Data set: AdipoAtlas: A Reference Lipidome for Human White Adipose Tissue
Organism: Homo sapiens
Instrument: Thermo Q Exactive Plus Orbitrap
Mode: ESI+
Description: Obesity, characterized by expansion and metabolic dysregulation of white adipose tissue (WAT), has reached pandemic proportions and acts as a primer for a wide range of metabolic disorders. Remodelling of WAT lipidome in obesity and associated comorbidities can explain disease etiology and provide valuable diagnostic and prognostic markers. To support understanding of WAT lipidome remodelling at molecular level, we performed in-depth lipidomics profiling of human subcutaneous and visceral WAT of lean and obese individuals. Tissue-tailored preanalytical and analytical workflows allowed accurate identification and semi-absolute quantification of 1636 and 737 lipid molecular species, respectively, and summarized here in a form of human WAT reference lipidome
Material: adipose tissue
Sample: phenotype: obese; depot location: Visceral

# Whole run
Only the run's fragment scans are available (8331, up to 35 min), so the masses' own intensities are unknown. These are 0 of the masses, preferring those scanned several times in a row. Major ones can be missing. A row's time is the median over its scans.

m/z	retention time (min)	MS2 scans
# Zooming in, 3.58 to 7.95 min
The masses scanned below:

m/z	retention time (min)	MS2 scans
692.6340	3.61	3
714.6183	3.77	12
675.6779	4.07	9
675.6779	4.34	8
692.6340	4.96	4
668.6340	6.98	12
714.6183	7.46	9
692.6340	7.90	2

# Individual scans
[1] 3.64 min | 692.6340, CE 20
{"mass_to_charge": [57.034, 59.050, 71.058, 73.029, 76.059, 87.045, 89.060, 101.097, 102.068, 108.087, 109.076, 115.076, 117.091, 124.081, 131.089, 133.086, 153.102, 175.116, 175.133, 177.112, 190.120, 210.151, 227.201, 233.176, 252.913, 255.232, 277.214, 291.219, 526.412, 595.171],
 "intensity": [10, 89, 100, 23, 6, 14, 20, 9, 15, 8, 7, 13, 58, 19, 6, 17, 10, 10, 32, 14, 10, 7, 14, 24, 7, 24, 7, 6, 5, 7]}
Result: Best ion formula, uncertain: C47H82NO2+. A better scan would help confirm this. (p = 0.69).
Annotated peaks: 277.214 C18H29O2+; 255.232 C16H31O2+; 227.201 C14H27O2+; 210.151 C12H20NO2+; 117.091 C6H13O2+; 115.076 C6H11O2+; 101.097 C6H13O+; 87.045 C4H7O2+; 73.029 C3H5O2+; 59.050 C3H7O+; 57.034 C3H5O+

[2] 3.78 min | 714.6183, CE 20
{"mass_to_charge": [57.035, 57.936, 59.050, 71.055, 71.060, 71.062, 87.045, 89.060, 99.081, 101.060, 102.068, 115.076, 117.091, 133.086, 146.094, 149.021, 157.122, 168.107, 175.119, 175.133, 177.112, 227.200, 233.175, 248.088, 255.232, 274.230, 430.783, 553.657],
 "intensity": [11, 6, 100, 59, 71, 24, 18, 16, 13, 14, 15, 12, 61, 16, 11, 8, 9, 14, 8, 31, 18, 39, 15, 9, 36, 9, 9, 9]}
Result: Best ion formula, uncertain: C47H81NNaO2+. This ion alone may not settle the call. (p = 0.51).
Annotated peaks: 255.232 C16H31O2+; 227.200 C14H27O2+; 146.094 C8H13NNa+; 117.091 C6H13O2+; 115.076 C6H11O2+; 101.060 C5H9O2+; 99.081 C6H11O+; 87.045 C4H7O2+; 59.050 C3H7O+; 57.035 C3H5O+

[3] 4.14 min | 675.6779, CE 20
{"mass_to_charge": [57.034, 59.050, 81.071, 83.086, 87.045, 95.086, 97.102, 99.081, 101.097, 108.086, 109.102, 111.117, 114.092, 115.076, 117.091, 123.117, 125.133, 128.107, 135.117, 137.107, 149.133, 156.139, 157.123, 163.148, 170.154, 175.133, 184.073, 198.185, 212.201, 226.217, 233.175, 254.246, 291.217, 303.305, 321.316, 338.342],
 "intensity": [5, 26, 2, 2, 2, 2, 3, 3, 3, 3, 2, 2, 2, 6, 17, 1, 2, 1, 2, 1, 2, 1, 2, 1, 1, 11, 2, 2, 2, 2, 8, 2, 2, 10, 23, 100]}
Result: Composition C44H87N2O2+; not identified further. (p = 0.99).
Annotated peaks: 338.342 C22H44NO+; 321.316 C22H41O+; 303.305 C22H39+; 117.091 C6H13O2+; 115.076 C6H11O2+; 59.050 C3H7O+; 57.034 C3H5O+

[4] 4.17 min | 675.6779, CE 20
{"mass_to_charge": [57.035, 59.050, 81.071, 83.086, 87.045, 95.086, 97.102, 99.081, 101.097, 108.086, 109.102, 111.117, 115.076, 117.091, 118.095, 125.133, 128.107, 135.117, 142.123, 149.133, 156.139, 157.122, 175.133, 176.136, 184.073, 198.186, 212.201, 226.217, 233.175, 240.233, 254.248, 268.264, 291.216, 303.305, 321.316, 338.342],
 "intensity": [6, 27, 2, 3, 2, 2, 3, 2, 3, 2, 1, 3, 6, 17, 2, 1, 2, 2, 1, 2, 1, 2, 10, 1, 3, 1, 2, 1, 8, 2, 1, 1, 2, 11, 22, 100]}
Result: Composition C44H87N2O2+; not identified further. (p = 0.99).
Annotated peaks: 338.342 C22H44NO+; 321.316 C22H41O+; 303.305 C22H39+; 117.091 C6H13O2+; 115.076 C6H11O2+; 59.050 C3H7O+; 57.035 C3H5O+

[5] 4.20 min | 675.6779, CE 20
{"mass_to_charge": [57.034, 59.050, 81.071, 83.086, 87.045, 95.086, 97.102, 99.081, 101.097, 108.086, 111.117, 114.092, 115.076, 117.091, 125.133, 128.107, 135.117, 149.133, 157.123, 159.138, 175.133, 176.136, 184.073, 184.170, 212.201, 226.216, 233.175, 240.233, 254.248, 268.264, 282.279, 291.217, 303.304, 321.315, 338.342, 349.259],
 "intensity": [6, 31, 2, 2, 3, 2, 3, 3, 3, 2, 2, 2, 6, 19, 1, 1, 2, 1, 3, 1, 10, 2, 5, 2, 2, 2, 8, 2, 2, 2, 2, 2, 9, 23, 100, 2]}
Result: Composition C44H87N2O2+; not identified further. (p = 0.99).
Annotated peaks: 338.342 C22H44NO+; 321.315 C22H41O+; 303.304 C22H39+; 117.091 C6H13O2+; 115.076 C6H11O2+; 59.050 C3H7O+; 57.034 C3H5O+

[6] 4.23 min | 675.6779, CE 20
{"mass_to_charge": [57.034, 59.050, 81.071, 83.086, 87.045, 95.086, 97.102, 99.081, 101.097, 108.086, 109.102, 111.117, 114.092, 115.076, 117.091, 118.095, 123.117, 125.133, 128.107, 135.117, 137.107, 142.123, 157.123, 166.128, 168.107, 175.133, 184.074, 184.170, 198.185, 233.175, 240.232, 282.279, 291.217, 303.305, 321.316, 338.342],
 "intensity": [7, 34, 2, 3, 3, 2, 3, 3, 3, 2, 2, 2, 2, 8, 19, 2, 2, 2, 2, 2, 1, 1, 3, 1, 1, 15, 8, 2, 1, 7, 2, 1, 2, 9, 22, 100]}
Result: Composition C44H87N2O2+; not identified further. (p = 0.99).
Annotated peaks: 338.342 C22H44NO+; 321.316 C22H41O+; 303.305 C22H39+; 117.091 C6H13O2+; 115.076 C6H11O2+; 59.050 C3H7O+; 57.034 C3H5O+

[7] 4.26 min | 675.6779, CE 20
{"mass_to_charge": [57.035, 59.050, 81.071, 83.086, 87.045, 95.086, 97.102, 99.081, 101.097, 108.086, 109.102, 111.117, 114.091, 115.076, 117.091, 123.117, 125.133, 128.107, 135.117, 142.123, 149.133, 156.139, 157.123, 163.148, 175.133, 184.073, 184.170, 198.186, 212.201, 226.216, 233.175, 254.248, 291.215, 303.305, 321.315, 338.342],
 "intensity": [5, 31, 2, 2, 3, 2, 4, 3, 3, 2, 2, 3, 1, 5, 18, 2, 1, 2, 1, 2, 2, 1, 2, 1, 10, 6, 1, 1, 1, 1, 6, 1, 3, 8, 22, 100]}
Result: Composition C44H87N2O2+; not identified further. (p = 0.91).
Annotated peaks: 338.342 C22H44NO+; 321.315 C22H41O+; 303.305 C22H39+; 117.091 C6H13O2+; 115.076 C6H11O2+; 59.050 C3H7O+; 57.035 C3H5O+

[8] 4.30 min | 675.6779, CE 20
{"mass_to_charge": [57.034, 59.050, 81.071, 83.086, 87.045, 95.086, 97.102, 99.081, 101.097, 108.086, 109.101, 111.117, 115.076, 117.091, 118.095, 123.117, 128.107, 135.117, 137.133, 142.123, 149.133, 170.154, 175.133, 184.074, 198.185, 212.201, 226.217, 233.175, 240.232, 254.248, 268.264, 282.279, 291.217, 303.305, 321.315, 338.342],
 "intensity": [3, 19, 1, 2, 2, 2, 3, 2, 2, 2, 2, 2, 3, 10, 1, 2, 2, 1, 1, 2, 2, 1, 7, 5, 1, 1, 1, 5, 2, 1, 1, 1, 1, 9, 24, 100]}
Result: Composition C44H87N2O2+; not identified further. (p = 0.98).
Annotated peaks: 338.342 C22H44NO+; 321.315 C22H41O+; 303.305 C22H39+; 117.091 C6H13O2+; 59.050 C3H7O+

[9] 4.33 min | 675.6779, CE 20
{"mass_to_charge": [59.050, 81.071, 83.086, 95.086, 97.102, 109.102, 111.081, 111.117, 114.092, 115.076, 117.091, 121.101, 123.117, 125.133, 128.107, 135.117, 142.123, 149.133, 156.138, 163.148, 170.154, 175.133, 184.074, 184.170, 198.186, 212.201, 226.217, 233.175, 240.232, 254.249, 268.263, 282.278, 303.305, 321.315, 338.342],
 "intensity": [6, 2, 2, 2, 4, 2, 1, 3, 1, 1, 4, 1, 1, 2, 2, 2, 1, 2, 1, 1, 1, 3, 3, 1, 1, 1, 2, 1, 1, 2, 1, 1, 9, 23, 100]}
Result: Composition C44H87N2O2+; not identified further. (p = 0.98).
Annotated peaks: 338.342 C22H44NO+; 321.315 C22H41O+; 303.305 C22H39+; 59.050 C3H7O+

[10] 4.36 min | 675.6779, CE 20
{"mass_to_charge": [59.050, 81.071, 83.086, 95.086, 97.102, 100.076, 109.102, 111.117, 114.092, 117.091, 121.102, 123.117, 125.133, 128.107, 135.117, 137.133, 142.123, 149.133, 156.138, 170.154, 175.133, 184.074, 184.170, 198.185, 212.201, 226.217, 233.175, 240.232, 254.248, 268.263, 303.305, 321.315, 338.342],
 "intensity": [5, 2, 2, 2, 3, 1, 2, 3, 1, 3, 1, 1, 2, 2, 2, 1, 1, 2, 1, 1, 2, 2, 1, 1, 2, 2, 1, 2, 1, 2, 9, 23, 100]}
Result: Composition C44H87N2O2+; not identified further. (p = 0.98).
Annotated peaks: 338.342 C22H44NO+; 321.315 C22H41O+; 303.305 C22H39+; 59.050 C3H7O+

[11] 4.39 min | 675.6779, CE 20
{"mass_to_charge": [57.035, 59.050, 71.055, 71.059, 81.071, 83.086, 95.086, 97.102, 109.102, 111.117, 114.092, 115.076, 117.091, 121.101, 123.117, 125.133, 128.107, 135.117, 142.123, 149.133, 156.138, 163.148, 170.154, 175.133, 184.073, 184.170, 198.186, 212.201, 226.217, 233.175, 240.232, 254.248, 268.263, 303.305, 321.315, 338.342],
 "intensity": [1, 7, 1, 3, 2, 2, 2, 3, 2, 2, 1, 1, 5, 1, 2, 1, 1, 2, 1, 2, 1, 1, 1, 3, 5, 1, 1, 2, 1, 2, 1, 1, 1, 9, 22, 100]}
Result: Composition C44H87N2O2+; not identified further. (p = 0.98).
Annotated peaks: 338.342 C22H44NO+; 321.315 C22H41O+; 303.305 C22H39+; 117.091 C6H13O2+; 59.050 C3H7O+

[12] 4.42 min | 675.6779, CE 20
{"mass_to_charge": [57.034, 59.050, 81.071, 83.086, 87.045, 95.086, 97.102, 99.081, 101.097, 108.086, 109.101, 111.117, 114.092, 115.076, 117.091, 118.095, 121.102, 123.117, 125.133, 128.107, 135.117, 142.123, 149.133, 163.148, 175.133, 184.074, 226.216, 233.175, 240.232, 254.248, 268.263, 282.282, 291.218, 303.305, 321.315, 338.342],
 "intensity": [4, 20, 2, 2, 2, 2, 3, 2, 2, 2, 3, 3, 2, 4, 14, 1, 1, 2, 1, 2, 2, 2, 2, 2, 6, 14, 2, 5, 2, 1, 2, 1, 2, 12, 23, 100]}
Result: Composition C44H87N2O2+; not identified further. (p = 0.98).
Annotated peaks: 338.342 C22H44NO+; 321.315 C22H41O+; 303.305 C22H39+; 117.091 C6H13O2+; 115.076 C6H11O2+; 59.050 C3H7O+

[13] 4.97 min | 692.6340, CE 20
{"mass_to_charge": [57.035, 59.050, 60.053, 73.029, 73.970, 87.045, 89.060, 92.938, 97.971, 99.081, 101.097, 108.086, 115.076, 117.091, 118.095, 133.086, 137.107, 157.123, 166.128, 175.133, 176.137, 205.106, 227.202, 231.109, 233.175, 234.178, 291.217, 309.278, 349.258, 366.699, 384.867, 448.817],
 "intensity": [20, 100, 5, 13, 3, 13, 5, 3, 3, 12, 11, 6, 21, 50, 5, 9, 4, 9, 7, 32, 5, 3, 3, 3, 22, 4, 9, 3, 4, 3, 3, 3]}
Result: Best ion formula, uncertain: C47H82NO2+. (p = 0.56).
Annotated peaks: 117.091 C6H13O2+; 115.076 C6H11O2+; 101.097 C6H13O+; 99.081 C6H11O+; 87.045 C4H7O2+; 73.029 C3H5O2+; 59.050 C3H7O+; 57.035 C3H5O+

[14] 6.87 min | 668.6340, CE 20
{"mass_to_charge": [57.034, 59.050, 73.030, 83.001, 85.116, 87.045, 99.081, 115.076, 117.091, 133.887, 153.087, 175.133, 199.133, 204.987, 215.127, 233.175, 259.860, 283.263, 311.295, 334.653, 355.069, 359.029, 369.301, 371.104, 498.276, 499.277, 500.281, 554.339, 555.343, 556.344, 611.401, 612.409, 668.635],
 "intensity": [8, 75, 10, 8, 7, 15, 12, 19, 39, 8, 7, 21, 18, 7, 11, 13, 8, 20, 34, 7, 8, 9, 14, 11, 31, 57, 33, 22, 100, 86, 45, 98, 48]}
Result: Best ion formula, uncertain: C45H82NO2+. Much of the strong signal is not assigned to this ion.

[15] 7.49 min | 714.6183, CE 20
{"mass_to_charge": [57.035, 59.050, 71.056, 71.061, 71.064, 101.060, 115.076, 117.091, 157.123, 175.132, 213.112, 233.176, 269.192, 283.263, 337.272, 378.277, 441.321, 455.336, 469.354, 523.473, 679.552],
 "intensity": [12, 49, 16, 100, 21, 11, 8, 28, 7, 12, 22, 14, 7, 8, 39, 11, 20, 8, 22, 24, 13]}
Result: Best ion formula, uncertain: C47H81NNaO2+. This ion alone may not settle the call. (p = 0.54).
Annotated peaks: 283.263 C18H35O2+; 269.192 C19H25O+; 117.091 C6H13O2+; 115.076 C6H11O2+; 101.060 C5H9O2+; 59.050 C3H7O+; 57.035 C3H5O+

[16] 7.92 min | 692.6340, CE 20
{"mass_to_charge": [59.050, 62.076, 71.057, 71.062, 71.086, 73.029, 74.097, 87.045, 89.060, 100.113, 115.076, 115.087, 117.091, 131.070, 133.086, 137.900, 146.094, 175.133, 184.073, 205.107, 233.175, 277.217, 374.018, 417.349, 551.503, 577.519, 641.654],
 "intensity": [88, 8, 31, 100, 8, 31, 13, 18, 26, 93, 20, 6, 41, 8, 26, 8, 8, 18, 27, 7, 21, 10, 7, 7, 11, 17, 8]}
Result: Best ion formula, uncertain: C47H82NO2+. A better scan would help confirm this. (p = 0.69).
Annotated peaks: 277.217 C18H29O2+; 117.091 C6H13O2+; 115.076 C6H11O2+; 87.045 C4H7O2+; 73.029 C3H5O2+; 71.086 C5H11+; 59.050 C3H7O+

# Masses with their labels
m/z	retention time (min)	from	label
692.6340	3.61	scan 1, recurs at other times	tentatively C47H82NO2+ (perhaps background, or a peak's tail)
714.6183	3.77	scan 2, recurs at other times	tentatively C47H81NNaO2+ (perhaps background, or a peak's tail)
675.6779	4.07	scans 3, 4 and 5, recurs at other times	C44H87N2O2+ (perhaps background, or a peak's tail)
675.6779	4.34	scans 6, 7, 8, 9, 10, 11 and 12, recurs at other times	C44H87N2O2+ (perhaps background, or a peak's tail)
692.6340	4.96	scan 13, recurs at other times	tentatively C47H82NO2+ (perhaps background, or a peak's tail)
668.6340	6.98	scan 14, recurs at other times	tentatively C45H82NO2+ (the spectrum may be mixed) (perhaps background, or a peak's tail)
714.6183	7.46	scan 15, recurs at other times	tentatively C47H81NNaO2+ (perhaps background, or a peak's tail)
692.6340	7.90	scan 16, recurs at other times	tentatively C47H82NO2+ (perhaps background, or a peak's tail)